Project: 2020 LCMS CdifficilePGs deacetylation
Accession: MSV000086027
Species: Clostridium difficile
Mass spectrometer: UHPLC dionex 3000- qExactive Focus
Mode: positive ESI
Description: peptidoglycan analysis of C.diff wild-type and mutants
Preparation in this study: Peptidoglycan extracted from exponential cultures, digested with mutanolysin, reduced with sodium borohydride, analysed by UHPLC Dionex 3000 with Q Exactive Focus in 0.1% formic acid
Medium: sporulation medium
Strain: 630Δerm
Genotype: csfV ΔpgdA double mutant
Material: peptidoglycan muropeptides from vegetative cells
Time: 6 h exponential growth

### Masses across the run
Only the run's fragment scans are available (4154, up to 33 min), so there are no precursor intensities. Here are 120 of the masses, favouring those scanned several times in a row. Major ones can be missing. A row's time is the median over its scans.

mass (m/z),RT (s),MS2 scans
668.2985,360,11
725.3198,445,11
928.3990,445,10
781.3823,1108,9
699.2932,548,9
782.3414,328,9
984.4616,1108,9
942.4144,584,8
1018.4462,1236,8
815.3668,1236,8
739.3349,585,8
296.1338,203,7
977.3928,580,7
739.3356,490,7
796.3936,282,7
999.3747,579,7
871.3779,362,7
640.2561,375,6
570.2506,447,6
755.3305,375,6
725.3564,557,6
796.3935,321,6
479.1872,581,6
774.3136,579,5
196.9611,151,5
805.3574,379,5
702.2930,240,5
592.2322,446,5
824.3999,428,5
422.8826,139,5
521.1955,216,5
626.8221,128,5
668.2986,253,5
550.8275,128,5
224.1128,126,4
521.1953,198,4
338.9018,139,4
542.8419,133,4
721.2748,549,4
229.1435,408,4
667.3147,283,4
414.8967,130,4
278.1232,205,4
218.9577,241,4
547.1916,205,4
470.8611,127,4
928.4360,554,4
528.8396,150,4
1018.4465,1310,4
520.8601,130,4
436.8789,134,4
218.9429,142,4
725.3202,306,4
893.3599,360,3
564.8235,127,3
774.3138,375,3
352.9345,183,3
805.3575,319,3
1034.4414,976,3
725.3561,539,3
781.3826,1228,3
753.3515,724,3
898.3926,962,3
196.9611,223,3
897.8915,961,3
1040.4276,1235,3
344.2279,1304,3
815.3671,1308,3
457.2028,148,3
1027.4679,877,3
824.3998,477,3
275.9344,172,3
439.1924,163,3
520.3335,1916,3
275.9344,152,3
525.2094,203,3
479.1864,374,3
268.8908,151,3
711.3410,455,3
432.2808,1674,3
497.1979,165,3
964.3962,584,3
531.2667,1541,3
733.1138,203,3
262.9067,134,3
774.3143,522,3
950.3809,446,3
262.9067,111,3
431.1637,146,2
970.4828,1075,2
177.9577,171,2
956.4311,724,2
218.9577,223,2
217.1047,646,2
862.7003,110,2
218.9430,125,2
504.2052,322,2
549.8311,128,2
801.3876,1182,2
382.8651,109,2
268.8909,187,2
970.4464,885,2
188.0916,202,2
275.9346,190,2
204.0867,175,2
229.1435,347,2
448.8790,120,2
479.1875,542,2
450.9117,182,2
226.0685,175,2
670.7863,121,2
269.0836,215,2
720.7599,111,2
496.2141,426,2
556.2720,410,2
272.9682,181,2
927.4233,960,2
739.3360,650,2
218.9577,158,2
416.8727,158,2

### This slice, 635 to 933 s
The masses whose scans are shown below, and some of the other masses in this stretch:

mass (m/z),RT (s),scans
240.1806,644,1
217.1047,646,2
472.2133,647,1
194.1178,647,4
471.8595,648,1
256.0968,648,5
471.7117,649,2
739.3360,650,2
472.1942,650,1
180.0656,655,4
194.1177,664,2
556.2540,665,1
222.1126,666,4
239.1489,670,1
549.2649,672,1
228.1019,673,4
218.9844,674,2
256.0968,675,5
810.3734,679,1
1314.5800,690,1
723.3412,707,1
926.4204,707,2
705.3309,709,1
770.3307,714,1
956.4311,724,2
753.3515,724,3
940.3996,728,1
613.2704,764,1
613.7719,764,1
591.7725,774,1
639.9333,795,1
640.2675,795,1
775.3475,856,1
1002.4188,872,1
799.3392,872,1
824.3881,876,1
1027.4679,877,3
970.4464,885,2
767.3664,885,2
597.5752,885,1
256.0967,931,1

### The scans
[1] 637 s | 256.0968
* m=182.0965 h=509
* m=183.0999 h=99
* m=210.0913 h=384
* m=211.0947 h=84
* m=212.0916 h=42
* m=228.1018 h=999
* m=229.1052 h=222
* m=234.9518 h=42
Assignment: Best ion formula, uncertain: C15H14NO3+.
Peak formulas, by exact mass: 182.0965 = C13H12N+ (loss of C2H2O3); 210.0913 = C14H12NO+ (loss of CH2O2); 228.1018 = C14H14NO2+ (loss of CO)

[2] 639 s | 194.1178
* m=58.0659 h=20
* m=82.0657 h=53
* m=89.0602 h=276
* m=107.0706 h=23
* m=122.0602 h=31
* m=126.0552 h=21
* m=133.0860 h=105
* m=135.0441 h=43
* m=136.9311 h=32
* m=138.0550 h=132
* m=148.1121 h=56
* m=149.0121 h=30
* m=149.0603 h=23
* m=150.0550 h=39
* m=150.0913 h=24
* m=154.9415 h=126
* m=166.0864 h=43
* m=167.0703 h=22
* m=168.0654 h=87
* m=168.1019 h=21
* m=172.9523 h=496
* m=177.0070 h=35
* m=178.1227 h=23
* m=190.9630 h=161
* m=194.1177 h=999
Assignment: C11H16NO2+; most likely C11H15NO2 as [M+H]+. No structure assigned.

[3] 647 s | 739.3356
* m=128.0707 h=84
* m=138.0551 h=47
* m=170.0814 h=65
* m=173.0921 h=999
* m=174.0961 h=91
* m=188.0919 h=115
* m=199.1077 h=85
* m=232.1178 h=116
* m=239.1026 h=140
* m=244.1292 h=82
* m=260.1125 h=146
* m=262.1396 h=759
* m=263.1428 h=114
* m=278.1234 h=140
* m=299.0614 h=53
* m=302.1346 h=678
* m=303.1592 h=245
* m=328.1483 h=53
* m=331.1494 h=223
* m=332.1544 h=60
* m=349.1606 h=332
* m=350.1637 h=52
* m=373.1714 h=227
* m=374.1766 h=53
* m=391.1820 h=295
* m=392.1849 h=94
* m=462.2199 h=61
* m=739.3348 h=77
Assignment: Low-mass fragments fit 173.0921 C7H13N2O3+, 170.0814 C8H12NO3+, 128.0707 C6H10NO2+. No formula scored well. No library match.

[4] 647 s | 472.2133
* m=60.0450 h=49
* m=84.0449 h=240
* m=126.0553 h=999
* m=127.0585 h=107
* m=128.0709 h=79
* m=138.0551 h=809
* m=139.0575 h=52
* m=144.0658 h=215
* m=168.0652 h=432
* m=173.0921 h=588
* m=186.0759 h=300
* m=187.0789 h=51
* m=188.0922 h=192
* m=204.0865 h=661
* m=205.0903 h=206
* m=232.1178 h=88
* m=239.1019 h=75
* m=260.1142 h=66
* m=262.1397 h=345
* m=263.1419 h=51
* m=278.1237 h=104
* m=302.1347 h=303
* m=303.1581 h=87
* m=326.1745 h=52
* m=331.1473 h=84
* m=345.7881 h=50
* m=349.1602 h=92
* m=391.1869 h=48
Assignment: Low-mass fragments fit 173.0921 C7H13N2O3+, 144.0658 C6H10NO3+, 138.0551 C7H8NO2+, 128.0709 C6H10NO2+, 126.0553 C6H8NO2+, 84.0449 C4H6NO+. No formula scored well. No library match.

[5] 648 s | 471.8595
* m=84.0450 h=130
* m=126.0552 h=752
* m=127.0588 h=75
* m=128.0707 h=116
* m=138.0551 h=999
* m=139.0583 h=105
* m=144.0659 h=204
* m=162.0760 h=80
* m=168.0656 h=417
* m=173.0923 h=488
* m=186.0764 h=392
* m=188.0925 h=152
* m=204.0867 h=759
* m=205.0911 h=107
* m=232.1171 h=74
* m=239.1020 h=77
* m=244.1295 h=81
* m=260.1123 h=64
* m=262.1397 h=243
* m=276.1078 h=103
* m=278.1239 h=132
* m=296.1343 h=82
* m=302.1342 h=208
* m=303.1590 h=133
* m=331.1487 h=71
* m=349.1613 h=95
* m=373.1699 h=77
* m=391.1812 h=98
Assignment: Low-mass fragments fit 173.0923 C7H13N2O3+, 168.0656 C8H10NO3+, 144.0659 C6H10NO3+, 138.0551 C7H8NO2+, 128.0707 C6H10NO2+, 126.0552 C6H8NO2+, 84.0450 C4H6NO+. No formula scored well. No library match.

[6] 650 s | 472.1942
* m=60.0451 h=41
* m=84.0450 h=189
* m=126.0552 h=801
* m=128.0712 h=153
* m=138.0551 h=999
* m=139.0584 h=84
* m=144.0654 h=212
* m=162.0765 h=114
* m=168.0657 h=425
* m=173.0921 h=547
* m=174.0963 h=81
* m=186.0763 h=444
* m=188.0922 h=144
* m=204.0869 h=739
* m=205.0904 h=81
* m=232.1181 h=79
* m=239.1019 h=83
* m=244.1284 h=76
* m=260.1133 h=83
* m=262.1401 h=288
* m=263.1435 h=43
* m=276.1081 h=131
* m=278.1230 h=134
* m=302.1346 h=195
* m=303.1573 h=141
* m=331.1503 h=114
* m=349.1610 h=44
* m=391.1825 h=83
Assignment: Low-mass fragments fit 173.0921 C7H13N2O3+, 168.0657 C8H10NO3+, 162.0765 C6H12NO4+, 144.0654 C6H10NO3+, 138.0551 C7H8NO2+, 128.0712 C6H10NO2+, 126.0552 C6H8NO2+, 84.0450 C4H6NO+. No formula scored well. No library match.

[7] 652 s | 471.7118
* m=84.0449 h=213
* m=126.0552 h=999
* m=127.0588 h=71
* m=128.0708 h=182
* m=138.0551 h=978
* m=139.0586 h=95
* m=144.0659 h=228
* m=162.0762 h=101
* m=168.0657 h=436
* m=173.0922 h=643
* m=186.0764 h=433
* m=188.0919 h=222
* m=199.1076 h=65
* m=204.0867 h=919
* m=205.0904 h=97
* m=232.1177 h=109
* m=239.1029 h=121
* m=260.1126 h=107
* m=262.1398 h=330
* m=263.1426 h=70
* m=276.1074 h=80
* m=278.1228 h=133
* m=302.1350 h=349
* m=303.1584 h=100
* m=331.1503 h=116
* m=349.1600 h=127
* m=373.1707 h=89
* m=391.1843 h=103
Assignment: Low-mass fragments fit 173.0922 C7H13N2O3+, 168.0657 C8H10NO3+, 162.0762 C6H12NO4+, 144.0659 C6H10NO3+, 138.0551 C7H8NO2+, 128.0708 C6H10NO2+, 126.0552 C6H8NO2+, 84.0449 C4H6NO+. No formula scored well. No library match.

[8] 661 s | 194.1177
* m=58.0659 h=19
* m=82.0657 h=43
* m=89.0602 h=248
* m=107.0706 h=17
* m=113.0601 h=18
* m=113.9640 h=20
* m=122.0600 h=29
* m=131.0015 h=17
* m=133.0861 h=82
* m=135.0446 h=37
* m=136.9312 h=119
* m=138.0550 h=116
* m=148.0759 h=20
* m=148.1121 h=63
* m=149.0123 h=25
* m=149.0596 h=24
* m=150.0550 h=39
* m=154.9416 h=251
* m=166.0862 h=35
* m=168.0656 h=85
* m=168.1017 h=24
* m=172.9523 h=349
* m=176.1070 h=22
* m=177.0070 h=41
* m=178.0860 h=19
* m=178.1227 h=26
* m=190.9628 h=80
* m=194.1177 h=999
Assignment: C11H16NO2+; most likely C11H15NO2 as [M+H]+. No structure assigned.

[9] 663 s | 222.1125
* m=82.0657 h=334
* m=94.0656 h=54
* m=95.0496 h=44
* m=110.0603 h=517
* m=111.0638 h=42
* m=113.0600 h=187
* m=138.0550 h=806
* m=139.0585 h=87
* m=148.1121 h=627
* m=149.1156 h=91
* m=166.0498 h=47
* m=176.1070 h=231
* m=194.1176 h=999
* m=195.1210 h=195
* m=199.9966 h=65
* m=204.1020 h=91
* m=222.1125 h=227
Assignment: C12H16NO3+; most likely C12H15NO3 as [M+H]+. No structure assigned.
Peak formulas, by exact mass: 82.0657 = C5H8N+; 94.0656 = C6H8N+; 95.0496 = C6H7O+; 110.0603 = C6H8NO+; 113.0600 = C6H9O2+; 138.0550 = C7H8NO2+ (loss of C5H8O); 148.1121 = C10H14N+ (loss of C2H2O3); 166.0498 = C8H8NO3+ (loss of C4H8); 176.1070 = C11H14NO+ (loss of CH2O2); 194.1176 = C11H16NO2+ (loss of CO); 204.1020 = C12H14NO2+ (loss of H2O); 222.1125 = C12H16NO3+ (precursor)

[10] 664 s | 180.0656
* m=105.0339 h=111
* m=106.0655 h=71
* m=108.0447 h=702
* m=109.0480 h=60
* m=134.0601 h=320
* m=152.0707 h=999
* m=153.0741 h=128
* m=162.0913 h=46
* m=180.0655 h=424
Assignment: C9H10NO3+; most likely C9H9NO3 as [M+H]+. No structure assigned.
Peak formulas, by exact mass: 105.0339 = C7H5O+ (loss of C2H5NO2); 106.0655 = C7H8N+ (loss of C2H2O3); 108.0447 = C6H6NO+ (loss of C3H4O2); 134.0601 = C8H8NO+ (loss of CH2O2); 152.0707 = C8H10NO2+ (loss of CO); 180.0655 = C9H10NO3+ (precursor)

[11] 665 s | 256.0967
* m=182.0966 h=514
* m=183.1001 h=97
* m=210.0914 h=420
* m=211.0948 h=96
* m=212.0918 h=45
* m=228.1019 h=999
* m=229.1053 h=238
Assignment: Best ion formula, uncertain: C15H14NO3+.
Peak formulas, by exact mass: 182.0966 = C13H12N+ (loss of C2H2O3); 210.0914 = C14H12NO+ (loss of CH2O2); 228.1019 = C14H14NO2+ (loss of CO)

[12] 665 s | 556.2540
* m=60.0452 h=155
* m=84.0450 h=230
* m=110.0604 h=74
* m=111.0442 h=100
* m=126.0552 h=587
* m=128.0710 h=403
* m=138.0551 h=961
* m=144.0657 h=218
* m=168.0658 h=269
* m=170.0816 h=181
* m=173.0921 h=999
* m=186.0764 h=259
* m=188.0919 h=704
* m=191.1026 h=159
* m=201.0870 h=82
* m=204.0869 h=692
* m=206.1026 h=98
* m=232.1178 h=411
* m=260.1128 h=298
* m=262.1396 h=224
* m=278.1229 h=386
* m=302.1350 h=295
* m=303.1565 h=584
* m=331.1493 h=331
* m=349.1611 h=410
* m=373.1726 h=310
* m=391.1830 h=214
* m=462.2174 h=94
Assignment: Low-mass fragments fit 173.0921 C7H13N2O3+, 170.0816 C8H12NO3+, 168.0658 C8H10NO3+, 144.0657 C6H10NO3+, 138.0551 C7H8NO2+, 128.0710 C6H10NO2+, 126.0552 C6H8NO2+, 111.0442 C6H7O2+, 110.0604 C6H8NO+, 84.0450 C4H6NO+. No formula scored well. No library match.

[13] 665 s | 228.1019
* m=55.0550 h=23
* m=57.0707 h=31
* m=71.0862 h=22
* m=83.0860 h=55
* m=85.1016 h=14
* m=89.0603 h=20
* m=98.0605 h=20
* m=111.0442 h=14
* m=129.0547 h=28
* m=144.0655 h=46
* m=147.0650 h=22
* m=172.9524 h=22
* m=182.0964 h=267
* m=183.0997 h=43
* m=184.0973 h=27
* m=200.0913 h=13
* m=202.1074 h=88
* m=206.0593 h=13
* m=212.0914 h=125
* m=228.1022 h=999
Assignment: C14H14NO2+; most likely C14H13NO2 as [M+H]+. No structure assigned.

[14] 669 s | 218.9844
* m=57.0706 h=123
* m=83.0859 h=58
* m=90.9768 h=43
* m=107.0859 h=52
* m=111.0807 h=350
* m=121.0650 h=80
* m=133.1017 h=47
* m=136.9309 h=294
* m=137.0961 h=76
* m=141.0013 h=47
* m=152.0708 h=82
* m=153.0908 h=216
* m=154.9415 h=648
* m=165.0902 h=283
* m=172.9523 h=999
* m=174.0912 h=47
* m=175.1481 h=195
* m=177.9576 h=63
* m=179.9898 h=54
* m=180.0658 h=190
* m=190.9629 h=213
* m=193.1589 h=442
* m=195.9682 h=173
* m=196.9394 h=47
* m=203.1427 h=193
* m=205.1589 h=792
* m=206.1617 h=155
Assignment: No formula scored well. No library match.

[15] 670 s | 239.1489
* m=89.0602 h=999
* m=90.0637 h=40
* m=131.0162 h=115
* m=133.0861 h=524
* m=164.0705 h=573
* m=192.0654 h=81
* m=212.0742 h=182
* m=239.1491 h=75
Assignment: Low-mass fragments fit 133.0861 C6H13O3+, 89.0602 C4H9O2+. No formula scored well. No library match.

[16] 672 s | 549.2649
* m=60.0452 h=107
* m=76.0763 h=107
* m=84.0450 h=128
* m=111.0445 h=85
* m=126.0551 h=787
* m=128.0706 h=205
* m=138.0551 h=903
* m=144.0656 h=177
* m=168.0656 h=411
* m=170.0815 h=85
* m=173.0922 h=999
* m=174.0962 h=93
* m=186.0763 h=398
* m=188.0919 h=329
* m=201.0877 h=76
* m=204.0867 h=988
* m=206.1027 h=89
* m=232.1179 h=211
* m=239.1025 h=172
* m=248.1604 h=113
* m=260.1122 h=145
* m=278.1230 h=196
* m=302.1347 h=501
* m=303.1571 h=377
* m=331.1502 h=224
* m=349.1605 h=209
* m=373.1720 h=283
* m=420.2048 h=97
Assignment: Low-mass fragments fit 173.0922 C7H13N2O3+, 170.0815 C8H12NO3+, 168.0656 C8H10NO3+, 144.0656 C6H10NO3+, 138.0551 C7H8NO2+, 128.0706 C6H10NO2+, 126.0551 C6H8NO2+, 111.0445 C6H7O2+, 84.0450 C4H6NO+, 76.0763 C3H10NO+. No formula scored well. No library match.

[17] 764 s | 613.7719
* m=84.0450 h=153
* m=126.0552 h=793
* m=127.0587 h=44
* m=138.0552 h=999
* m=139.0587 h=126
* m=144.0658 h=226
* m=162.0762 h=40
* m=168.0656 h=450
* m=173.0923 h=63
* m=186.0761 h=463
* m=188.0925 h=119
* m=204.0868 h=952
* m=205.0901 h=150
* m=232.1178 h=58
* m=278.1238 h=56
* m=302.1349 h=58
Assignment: Low-mass fragments fit 173.0923 C7H13N2O3+, 168.0656 C8H10NO3+, 144.0658 C6H10NO3+, 138.0552 C7H8NO2+, 126.0552 C6H8NO2+, 84.0450 C4H6NO+. No formula scored well. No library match.

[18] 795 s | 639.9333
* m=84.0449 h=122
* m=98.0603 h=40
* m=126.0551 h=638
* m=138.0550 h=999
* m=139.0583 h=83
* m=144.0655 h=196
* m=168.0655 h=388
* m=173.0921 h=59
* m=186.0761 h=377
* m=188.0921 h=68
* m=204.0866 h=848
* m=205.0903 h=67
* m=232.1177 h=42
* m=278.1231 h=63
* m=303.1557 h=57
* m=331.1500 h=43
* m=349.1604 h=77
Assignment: Low-mass fragments fit 173.0921 C7H13N2O3+, 168.0655 C8H10NO3+, 144.0655 C6H10NO3+, 138.0550 C7H8NO2+, 126.0551 C6H8NO2+, 84.0449 C4H6NO+. No formula scored well. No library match.

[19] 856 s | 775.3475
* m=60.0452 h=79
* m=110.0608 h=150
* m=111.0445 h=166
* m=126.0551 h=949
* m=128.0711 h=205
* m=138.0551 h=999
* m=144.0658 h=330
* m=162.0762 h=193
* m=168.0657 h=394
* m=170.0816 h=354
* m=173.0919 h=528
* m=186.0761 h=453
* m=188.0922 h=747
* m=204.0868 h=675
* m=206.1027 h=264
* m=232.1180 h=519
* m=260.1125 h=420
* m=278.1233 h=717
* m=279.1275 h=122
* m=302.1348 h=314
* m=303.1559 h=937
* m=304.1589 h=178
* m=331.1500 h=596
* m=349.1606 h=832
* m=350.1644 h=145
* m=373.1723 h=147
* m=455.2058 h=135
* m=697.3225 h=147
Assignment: Low-mass fragments fit 173.0919 C7H13N2O3+, 170.0816 C8H12NO3+, 168.0657 C8H10NO3+, 162.0762 C6H12NO4+, 144.0658 C6H10NO3+, 138.0551 C7H8NO2+, 128.0711 C6H10NO2+, 126.0551 C6H8NO2+, 111.0445 C6H7O2+. No formula scored well. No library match.

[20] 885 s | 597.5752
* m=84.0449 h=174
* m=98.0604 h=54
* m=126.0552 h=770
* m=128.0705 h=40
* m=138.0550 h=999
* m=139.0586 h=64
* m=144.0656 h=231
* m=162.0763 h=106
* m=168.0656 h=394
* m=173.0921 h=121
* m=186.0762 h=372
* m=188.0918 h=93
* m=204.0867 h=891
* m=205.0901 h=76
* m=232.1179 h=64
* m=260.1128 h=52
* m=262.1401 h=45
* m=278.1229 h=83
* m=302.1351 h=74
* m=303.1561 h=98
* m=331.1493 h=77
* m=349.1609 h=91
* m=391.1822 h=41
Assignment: Low-mass fragments fit 173.0921 C7H13N2O3+, 168.0656 C8H10NO3+, 162.0763 C6H12NO4+, 144.0656 C6H10NO3+, 138.0550 C7H8NO2+, 126.0552 C6H8NO2+, 98.0604 C5H8NO+, 84.0449 C4H6NO+. No formula scored well. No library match.

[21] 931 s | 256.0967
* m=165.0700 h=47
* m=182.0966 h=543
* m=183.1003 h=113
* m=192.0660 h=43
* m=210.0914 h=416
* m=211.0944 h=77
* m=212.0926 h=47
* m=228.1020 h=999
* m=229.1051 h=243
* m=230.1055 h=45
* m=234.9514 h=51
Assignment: Best ion formula, uncertain: C15H14NO3+.
Peak formulas, by exact mass: 165.0700 = C13H9+ (loss of C2H5NO3); 182.0966 = C13H12N+ (loss of C2H2O3); 192.0660 = C10H10NO3+ (loss of C5H4); 210.0914 = C14H12NO+ (loss of CH2O2); 228.1020 = C14H14NO2+ (loss of CO)

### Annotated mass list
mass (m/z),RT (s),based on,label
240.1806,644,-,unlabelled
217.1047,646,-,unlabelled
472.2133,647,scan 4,unlabelled
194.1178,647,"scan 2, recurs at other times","probably C11H15NO2 [M+H]+ (perhaps background, or a peak's tail)"
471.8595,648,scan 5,unlabelled
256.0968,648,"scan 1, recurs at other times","tentatively C15H14NO3+ (perhaps background, or a peak's tail)"
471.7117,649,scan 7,unlabelled
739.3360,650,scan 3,unlabelled
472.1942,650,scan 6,unlabelled
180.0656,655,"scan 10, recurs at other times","probably C9H9NO3 [M+H]+ (perhaps background, or a peak's tail)"
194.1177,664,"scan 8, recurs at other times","probably C11H15NO2 [M+H]+ (perhaps background, or a peak's tail)"
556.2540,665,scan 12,unlabelled
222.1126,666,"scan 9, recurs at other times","probably C12H15NO3 [M+H]+ (perhaps background, or a peak's tail)"
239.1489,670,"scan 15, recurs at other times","unlabelled (perhaps background, or a peak's tail)"
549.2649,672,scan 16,unlabelled
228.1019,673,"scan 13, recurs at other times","probably C14H13NO2 [M+H]+ (perhaps background, or a peak's tail)"
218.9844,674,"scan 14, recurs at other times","unlabelled (perhaps background, or a peak's tail)"
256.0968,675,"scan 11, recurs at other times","tentatively C15H14NO3+ (perhaps background, or a peak's tail)"
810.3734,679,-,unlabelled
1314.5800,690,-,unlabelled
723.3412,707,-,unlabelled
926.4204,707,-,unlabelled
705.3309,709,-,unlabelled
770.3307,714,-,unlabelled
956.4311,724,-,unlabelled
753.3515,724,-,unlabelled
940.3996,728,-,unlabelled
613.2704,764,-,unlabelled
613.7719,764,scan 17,unlabelled
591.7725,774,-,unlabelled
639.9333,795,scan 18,unlabelled
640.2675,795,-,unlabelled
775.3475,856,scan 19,unlabelled
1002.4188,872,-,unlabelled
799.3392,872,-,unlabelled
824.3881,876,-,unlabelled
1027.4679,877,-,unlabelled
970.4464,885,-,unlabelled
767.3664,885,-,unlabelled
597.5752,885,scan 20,unlabelled
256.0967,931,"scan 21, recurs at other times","tentatively C15H14NO3+ (perhaps background, or a peak's tail)"